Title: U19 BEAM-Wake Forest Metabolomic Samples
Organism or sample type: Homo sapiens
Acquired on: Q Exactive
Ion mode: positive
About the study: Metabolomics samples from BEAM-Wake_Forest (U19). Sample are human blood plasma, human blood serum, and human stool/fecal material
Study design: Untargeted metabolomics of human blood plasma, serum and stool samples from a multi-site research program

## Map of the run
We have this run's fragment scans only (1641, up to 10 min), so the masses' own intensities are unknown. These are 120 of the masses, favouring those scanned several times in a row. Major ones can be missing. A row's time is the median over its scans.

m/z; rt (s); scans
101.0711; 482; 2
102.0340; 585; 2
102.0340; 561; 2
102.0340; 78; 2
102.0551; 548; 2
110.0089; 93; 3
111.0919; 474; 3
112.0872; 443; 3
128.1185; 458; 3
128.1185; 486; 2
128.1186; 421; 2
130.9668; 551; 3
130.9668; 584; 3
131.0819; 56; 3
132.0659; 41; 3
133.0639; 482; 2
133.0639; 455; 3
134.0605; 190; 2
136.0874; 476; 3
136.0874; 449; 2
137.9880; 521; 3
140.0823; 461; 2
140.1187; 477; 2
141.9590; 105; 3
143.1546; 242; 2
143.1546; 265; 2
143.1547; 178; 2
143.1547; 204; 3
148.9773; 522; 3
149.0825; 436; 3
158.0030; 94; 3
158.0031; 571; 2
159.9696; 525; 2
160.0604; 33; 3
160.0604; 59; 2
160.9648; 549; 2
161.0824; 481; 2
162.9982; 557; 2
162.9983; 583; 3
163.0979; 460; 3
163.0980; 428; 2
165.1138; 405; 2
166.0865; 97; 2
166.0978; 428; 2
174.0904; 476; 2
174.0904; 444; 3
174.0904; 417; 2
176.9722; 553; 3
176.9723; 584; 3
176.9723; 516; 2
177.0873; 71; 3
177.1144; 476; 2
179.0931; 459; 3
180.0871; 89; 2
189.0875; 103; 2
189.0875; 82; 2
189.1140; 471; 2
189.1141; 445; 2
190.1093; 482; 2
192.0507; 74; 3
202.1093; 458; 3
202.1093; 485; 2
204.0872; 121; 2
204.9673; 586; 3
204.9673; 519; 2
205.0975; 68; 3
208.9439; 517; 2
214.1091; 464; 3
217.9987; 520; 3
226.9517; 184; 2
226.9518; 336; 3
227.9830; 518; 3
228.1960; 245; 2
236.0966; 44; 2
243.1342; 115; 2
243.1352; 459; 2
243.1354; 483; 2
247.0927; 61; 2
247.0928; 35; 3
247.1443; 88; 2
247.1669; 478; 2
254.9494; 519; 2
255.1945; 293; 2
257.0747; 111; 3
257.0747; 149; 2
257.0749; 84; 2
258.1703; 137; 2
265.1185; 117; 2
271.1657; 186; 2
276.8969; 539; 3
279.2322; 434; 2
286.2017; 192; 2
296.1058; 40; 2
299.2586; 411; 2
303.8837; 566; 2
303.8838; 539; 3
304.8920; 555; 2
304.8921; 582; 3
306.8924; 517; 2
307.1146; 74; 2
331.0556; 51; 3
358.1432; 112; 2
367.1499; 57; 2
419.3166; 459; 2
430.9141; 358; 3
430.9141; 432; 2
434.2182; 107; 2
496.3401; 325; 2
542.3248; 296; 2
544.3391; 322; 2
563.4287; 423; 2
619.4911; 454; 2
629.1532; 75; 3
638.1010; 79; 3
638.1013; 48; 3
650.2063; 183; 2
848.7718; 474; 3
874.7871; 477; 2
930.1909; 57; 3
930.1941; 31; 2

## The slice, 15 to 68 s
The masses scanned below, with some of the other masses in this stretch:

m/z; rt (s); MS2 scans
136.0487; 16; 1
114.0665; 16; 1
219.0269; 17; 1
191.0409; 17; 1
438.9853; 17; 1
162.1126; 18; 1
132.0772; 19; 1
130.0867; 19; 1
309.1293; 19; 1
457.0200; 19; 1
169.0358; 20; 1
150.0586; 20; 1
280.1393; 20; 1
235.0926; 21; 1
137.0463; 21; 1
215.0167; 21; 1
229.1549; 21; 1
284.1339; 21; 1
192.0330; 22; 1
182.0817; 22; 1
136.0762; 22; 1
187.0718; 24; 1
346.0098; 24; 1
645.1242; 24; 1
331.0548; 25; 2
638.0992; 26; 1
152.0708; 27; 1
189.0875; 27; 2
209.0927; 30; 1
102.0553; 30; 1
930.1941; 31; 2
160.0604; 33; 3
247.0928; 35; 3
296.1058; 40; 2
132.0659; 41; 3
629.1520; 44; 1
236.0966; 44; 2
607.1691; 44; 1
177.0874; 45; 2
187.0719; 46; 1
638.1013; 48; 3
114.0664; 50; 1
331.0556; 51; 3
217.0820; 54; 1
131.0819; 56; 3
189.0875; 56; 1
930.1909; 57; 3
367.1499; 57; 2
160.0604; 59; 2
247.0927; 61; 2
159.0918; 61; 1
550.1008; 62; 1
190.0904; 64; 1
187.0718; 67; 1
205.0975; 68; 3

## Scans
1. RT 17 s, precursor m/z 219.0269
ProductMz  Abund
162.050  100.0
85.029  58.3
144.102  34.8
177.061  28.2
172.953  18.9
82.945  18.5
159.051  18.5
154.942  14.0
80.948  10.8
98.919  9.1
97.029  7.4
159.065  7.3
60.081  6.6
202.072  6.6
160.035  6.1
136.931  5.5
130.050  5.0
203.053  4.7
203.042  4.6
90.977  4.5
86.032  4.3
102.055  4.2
Best ion formula, uncertain: C6H12KO6+. A better scan would help confirm this. Much of the strong signal is not assigned to this ion.

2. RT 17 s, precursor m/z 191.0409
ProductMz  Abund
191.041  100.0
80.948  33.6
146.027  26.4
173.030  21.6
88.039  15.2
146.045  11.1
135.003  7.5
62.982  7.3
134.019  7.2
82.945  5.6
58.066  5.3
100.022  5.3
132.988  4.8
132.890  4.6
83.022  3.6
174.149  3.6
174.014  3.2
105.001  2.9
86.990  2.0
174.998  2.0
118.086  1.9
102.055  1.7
Mass differences fit H2O to 173.030. Low-mass fragments fit 146.045 C5H8NO4+, 88.039 C3H6NO2+.

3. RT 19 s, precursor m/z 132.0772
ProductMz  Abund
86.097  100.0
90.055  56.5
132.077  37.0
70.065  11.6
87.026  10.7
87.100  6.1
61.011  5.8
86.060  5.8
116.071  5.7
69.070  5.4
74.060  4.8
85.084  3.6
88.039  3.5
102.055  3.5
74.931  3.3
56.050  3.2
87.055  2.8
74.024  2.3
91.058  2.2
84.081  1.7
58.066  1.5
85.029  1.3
The ion is C4H10N3O2+. Much of the strong signal is not assigned to this ion.

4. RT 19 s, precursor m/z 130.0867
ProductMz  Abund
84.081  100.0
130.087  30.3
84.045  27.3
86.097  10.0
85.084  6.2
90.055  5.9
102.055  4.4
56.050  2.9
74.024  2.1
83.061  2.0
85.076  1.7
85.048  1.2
[M+H]+ of C6H11NO2; best candidate, uncertain: Pipecolic acid, O=C(O)C1CCCCN1. (p = 0.68). Class: Carboxylic acids and derivatives.
Structure candidates for C6H11NO2 [M+H]+, most likely first: Pipecolic acid, O=C(O)C1CCCCN1, p=68%; other, p=32%
Fragment ions: 84.045 C4H6NO+ loss of C2H6O; 84.081 C5H10N+ loss of CH2O2; 86.097 C5H12N+ loss of CO2; 90.055 C3H8NO2+ loss of C3H4; 102.055 C4H8NO2+ loss of C2H4; 130.087 C6H12NO2+ (precursor)

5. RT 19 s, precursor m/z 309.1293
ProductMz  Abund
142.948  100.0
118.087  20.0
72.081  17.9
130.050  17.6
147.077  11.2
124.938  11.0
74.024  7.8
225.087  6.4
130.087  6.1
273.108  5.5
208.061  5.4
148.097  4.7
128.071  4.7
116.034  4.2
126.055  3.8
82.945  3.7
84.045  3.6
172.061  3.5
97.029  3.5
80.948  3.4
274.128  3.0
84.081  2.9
The ion is C11H21N2O8+. A better scan would help confirm this. Much of the strong signal is not assigned to this ion.

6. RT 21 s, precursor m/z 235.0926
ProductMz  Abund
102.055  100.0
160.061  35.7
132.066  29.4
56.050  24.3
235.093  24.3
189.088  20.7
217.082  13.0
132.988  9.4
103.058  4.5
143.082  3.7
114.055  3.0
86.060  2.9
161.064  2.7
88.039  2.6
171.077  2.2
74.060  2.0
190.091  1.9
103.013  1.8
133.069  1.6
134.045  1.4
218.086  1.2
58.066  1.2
[M+H]+ of C8H14N2O6, probably Ethylenediaminetriacetic acid, O=C(O)CNCCN(CC(=O)O)CC(=O)O. (p = 0.71).
Structure candidates for C8H14N2O6 [M+H]+, most likely first: Ethylenediaminetriacetic acid, O=C(O)CNCCN(CC(=O)O)CC(=O)O, p=71%; other, p=29%
Fragment ions: 56.050 C3H6N+; 102.055 C4H8NO2+; 132.066 C5H10NO3+; 132.988 C2HN2O5+; 160.061 C6H10NO4+ loss of C2H5NO2; 189.088 C7H13N2O4+ loss of CH2O2; 217.082 C8H13N2O5+ loss of H2O; 235.093 C8H15N2O6+ (precursor)

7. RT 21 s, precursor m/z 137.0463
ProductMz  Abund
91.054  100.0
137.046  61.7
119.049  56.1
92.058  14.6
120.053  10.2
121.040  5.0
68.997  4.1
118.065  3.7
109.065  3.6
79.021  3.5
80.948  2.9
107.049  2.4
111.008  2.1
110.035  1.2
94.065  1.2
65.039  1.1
The ion is C5H5N4O+. Much of the strong signal is not assigned to this ion.

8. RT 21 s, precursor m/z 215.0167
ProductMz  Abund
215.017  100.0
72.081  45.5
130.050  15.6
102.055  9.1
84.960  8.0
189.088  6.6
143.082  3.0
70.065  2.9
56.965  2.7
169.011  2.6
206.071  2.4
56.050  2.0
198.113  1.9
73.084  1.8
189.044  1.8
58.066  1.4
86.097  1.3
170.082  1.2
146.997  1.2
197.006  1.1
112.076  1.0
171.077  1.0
Best ion formula, uncertain: C6H8NaO7+. A better scan would help confirm this.

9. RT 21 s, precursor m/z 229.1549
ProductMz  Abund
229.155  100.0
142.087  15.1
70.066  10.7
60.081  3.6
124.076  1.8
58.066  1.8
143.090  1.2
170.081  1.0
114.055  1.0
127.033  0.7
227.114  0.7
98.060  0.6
[M]+ of C11H21N2O3, probably Tmap, CC(C(=O)N1CCCC1C(=O)[O-])[N+](C)(C)C. (p = 0.71).
Structure candidates for C11H20N2O3 [M]+, most likely first: Tmap, CC(C(=O)N1CCCC1C(=O)[O-])[N+](C)(C)C, p=71%; other, p=29%
Fragment ions: 58.066 C3H8N+; 60.081 C3H10N+ protonated trimethylamine; 70.066 C4H8N+ pyrrolinium (proline/pyrrolidine immonium); 98.060 C5H8NO+; 114.055 C5H8NO2+; 124.076 C7H10NO+; 142.087 C7H12NO2+ loss of C4H9NO; 170.081 C8H12NO3+ loss of C3H9N; 229.155 C11H21N2O3+ (precursor)

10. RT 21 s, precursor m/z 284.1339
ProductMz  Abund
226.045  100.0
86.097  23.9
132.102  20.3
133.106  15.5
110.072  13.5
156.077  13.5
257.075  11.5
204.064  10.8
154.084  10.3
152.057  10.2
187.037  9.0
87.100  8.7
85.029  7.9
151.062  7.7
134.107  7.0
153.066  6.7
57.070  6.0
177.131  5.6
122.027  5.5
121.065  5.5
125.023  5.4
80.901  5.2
Low-mass fragments fit 156.077 C6H10N3O2+, 153.066 C7H9N2O2+, 151.062 C6H7N4O+, 132.102 C6H14NO2+, 121.065 C8H9O+, 110.072 C5H8N3+, 86.097 C5H12N+, 57.070 C4H9+. Often a marker: 86.097 (leucine or isoleucine immonium); isomers are possible.

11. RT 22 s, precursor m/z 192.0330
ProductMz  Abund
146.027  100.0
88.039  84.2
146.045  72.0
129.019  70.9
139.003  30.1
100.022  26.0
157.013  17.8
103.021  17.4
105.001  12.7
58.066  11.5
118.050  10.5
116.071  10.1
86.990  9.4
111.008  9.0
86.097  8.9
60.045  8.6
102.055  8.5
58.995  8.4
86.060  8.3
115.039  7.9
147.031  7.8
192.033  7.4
Ion C6H10NO4S+, likely [M+H]+ of C6H9NO4S; structure open. (p = 0.87). Class: Carboxylic acids and derivatives.
Structure candidates for C6H9NO4S [M+H]+, most likely first: 2-methyl-1,3-thiazolidine-2,4-dicarboxylic acid, CC1(C(=O)O)NC(C(=O)O)CS1, p=45%; 2-(carboxymethyl)-1,3-thiazolidine-4-carboxylic acid, O=C(O)CC1NC(C(=O)O)CS1, p=16%; thiomorpholine-3,5-dicarboxylic acid, O=C(O)C1CSCC(C(=O)O)N1, p=7%; other, p=32%
Fragment ions: 58.066 C3H8N+; 58.995 C2H3S+; 60.045 C2H6NO+; 86.060 C4H8NO+; 86.990 C3H3OS+; 88.039 C3H6NO2+; 100.022 C4H6NS+ loss of C2H4O4; 102.055 C4H8NO2+ loss of C2H2O2S; 103.021 C4H7OS+ loss of C2H3NO3; 105.001 C3H5O2S+ loss of C3H5NO2; 111.008 C5H3O3+; 115.039 C5H7O3+ loss of CH3NOS; 116.071 C5H10NO2+ loss of CO2S; 118.050 C4H8NO3+ loss of C2H2OS; 129.019 C5H5O4+ loss of CH5NS; 146.027 C5H8NO2S+ loss of CH2O2; 146.045 C5H8NO4+ loss of CH2S; 192.033 C6H10NO4S+ (precursor)

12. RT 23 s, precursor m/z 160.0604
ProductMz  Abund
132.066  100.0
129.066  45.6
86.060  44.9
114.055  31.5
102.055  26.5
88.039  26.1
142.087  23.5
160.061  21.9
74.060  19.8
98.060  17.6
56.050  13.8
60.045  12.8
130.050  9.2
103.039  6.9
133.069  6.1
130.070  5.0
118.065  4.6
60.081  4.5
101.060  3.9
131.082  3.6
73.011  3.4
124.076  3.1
Best ion formula, uncertain: C6H10NO4+. Possibly formed in the source. (p = 0.69).
Fragment ions: 56.050 C3H6N+; 60.045 C2H6NO+; 60.081 C3H10N+ loss of C3O4; 74.060 C3H8NO+ loss of C3H2O3; 86.060 C4H8NO+ loss of C2H2O3; 88.039 C3H6NO2+ loss of C3H4O2; 98.060 C5H8NO+ loss of CH2O3; 102.055 C4H8NO2+ loss of C2H2O2; 103.039 C4H7O3+ loss of C2H3NO; 114.055 C5H8NO2+ loss of CH2O2; 130.050 C5H8NO3+ loss of CH2O; 132.066 C5H10NO3+ loss of CO; 160.061 C6H10NO4+ (precursor)

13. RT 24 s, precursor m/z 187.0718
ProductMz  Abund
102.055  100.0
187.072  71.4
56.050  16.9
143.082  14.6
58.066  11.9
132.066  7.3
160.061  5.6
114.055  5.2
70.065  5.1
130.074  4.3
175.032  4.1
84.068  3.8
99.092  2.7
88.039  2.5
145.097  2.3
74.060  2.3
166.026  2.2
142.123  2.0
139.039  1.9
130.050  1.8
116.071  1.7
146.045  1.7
Best ion formula, uncertain: C7H11N2O4+. (p = 0.60).
Structure candidates for C7H11N2O4 [M]+, most likely first: O=C(O)C[N+]1(CC(=O)O)C=NCC1, p=11%; other, p=89%
Fragment ions: 56.050 C3H6N+; 58.066 C3H8N+; 70.065 C4H8N+; 102.055 C4H8NO2+ loss of C3H3NO2; 114.055 C5H8NO2+ loss of C2H3NO2; 132.066 C5H10NO3+ loss of C2HNO; 143.082 C6H11N2O2+ loss of CO2; 160.061 C6H10NO4+ loss of HCN; 187.072 C7H11N2O4+ (precursor)

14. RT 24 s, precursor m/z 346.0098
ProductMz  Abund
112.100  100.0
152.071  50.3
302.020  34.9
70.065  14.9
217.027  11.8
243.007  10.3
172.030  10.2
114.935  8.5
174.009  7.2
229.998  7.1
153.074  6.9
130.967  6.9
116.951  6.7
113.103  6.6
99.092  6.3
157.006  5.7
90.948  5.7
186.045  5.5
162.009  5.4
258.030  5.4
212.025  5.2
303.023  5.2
Mass differences fit CO2 to 302.020. Low-mass fragments fit 99.092 C5H11N2+, 70.065 C4H8N+.

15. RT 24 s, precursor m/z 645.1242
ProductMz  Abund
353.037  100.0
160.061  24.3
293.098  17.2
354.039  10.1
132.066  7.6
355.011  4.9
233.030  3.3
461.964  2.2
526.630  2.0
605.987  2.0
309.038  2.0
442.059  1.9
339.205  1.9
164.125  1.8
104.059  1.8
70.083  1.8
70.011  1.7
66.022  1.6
Low-mass fragments fit 160.061 C6H10NO4+, 132.066 C5H10NO3+.

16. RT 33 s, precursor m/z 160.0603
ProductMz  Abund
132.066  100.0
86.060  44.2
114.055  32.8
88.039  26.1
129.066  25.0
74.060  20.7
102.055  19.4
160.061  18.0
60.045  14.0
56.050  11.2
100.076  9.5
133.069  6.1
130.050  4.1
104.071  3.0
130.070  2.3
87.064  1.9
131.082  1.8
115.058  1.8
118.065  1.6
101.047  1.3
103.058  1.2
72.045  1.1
The ion is C6H10NO4+. Possibly formed in the source. (p = 0.98).
Fragment ions: 56.050 C3H6N+; 60.045 C2H6NO+; 74.060 C3H8NO+ loss of C3H2O3; 86.060 C4H8NO+ loss of C2H2O3; 88.039 C3H6NO2+ loss of C3H4O2; 102.055 C4H8NO2+ loss of C2H2O2; 114.055 C5H8NO2+ loss of CH2O2; 130.050 C5H8NO3+ loss of CH2O; 132.066 C5H10NO3+ loss of CO; 160.061 C6H10NO4+ (precursor)

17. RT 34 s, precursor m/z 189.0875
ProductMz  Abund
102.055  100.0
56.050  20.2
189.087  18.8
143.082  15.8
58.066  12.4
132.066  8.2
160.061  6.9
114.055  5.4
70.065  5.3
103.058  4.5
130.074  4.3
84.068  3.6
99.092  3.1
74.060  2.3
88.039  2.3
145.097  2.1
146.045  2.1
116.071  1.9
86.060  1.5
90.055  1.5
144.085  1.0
The ion is C7H13N2O4+. Possibly formed in the source. (p = 1.00).
Fragment ions: 56.050 C3H6N+; 58.066 C3H8N+; 70.065 C4H8N+; 102.055 C4H8NO2+ loss of C3H5NO2; 114.055 C5H8NO2+ loss of C2H5NO2; 132.066 C5H10NO3+ loss of C2H3NO; 143.082 C6H11N2O2+ loss of CH2O2; 160.061 C6H10NO4+ loss of CH3N; 189.087 C7H13N2O4+ (precursor)

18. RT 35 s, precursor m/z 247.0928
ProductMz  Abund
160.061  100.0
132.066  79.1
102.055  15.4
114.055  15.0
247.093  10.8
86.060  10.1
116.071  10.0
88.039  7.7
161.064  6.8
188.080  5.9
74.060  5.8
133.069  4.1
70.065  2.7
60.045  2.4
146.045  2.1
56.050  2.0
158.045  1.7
The ion is C9H15N2O6+. (p = 1.00). Class: Carboxylic acids and derivatives.
Structure candidates, most likely first: O=C(O)CN(CO)CCN(CC(=O)O)CC(=O)O as [M+H-H2O]+, p=17%; C=[N+](CCN(CC(=O)O)CC(=O)O)CC(=O)O as [M]+, p=6%; other, p=77%
Fragment ions: 74.060 C3H8NO+; 86.060 C4H8NO+; 88.039 C3H6NO2+; 102.055 C4H8NO2+; 114.055 C5H8NO2+; 116.071 C5H10NO2+; 132.066 C5H10NO3+; 160.061 C6H10NO4+ loss of C3H5NO2; 247.093 C9H15N2O6+ (precursor)

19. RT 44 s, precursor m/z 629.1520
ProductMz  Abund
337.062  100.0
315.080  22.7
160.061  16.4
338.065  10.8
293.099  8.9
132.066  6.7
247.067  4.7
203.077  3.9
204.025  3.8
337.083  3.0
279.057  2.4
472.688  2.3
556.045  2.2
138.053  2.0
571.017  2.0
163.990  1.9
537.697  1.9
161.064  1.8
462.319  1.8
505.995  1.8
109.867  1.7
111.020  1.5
Low-mass fragments fit 160.061 C6H10NO4+, 132.066 C5H10NO3+.

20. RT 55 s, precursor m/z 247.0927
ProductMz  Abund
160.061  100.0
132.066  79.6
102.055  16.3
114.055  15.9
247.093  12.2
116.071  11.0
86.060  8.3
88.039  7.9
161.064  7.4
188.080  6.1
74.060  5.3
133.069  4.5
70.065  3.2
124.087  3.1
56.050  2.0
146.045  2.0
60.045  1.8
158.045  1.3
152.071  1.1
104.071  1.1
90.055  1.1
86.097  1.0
The ion is C9H15N2O6+. (p = 1.00). Class: Carboxylic acids and derivatives.
Structure candidates, most likely first: O=C(O)CN(CO)CCN(CC(=O)O)CC(=O)O as [M+H-H2O]+, p=17%; C=[N+](CCN(CC(=O)O)CC(=O)O)CC(=O)O as [M]+, p=6%; other, p=77%
Fragment ions: 74.060 C3H8NO+; 86.060 C4H8NO+; 88.039 C3H6NO2+; 102.055 C4H8NO2+; 114.055 C5H8NO2+; 116.071 C5H10NO2+; 132.066 C5H10NO3+; 160.061 C6H10NO4+ loss of C3H5NO2; 247.093 C9H15N2O6+ (precursor)

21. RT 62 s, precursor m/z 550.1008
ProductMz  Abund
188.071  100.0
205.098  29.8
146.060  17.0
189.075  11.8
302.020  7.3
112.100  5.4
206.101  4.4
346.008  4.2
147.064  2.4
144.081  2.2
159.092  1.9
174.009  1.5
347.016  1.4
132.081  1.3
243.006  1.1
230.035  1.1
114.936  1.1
Ranked ion formulas (unconfirmed): C16H28N3O14S2+ 0.32.

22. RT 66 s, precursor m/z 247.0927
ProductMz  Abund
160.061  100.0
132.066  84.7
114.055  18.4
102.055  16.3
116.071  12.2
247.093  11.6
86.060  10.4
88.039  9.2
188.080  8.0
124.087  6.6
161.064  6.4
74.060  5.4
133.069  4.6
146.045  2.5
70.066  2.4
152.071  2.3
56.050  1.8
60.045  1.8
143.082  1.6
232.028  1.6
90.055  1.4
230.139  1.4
The ion is C9H15N2O6+. (p = 1.00). Class: Carboxylic acids and derivatives.
Structure candidates, most likely first: O=C(O)CN(CO)CCN(CC(=O)O)CC(=O)O as [M+H-H2O]+, p=17%; C=[N+](CCN(CC(=O)O)CC(=O)O)CC(=O)O as [M]+, p=6%; other, p=77%
Fragment ions: 74.060 C3H8NO+; 86.060 C4H8NO+; 88.039 C3H6NO2+; 102.055 C4H8NO2+; 114.055 C5H8NO2+; 116.071 C5H10NO2+; 132.066 C5H10NO3+; 160.061 C6H10NO4+ loss of C3H5NO2; 247.093 C9H15N2O6+ (precursor)

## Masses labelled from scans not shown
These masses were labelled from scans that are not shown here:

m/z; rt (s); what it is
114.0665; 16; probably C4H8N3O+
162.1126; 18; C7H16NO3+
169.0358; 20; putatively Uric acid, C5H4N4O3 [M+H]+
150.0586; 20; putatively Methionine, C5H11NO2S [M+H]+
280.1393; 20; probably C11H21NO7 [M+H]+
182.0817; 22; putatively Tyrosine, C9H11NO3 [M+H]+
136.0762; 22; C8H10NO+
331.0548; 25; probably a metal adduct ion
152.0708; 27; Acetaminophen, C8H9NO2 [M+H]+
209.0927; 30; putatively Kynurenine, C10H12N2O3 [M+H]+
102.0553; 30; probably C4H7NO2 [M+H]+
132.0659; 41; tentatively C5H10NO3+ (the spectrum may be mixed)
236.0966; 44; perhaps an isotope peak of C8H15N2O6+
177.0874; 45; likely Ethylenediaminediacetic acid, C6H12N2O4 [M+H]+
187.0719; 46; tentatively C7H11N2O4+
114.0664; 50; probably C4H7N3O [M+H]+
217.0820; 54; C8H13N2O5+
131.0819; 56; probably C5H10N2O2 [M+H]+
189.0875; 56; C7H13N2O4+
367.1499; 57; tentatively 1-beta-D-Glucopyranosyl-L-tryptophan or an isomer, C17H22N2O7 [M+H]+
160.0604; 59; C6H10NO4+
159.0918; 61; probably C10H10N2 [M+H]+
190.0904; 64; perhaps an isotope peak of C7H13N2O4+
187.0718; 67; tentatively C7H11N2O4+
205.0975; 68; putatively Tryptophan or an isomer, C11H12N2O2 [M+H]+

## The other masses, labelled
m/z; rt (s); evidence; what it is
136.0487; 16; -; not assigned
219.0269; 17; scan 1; tentatively C6H12KO6+ (the spectrum may be mixed)
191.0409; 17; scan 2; not assigned
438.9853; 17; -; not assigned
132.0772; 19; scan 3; probably C4H10N3O2+ (the spectrum may be mixed)
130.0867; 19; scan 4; tentatively Pipecolic acid, C6H11NO2 [M+H]+
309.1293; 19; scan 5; probably C11H21N2O8+ (the spectrum may be mixed)
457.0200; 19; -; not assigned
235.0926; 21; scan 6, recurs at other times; likely Ethylenediaminetriacetic acid, C8H14N2O6 [M+H]+ (perhaps background, or a peak's tail)
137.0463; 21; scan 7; probably C5H5N4O+ (the spectrum may be mixed)
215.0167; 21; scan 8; tentatively C6H8NaO7+
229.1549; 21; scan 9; likely Tmap, C11H21N2O3 [M]+
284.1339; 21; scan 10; not assigned
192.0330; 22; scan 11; probably C6H9NO4S [M+H]+
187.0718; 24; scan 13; tentatively C7H11N2O4+
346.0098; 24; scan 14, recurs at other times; not assigned (perhaps background, or a peak's tail)
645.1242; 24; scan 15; not assigned
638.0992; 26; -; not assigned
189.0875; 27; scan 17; C7H13N2O4+
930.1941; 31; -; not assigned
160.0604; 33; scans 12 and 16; tentatively C6H10NO4+
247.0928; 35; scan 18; C9H15N2O6+
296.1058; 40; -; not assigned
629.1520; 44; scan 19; not assigned
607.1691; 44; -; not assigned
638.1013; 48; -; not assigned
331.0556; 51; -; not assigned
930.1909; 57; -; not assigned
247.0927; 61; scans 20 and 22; C9H15N2O6+
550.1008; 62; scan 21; not assigned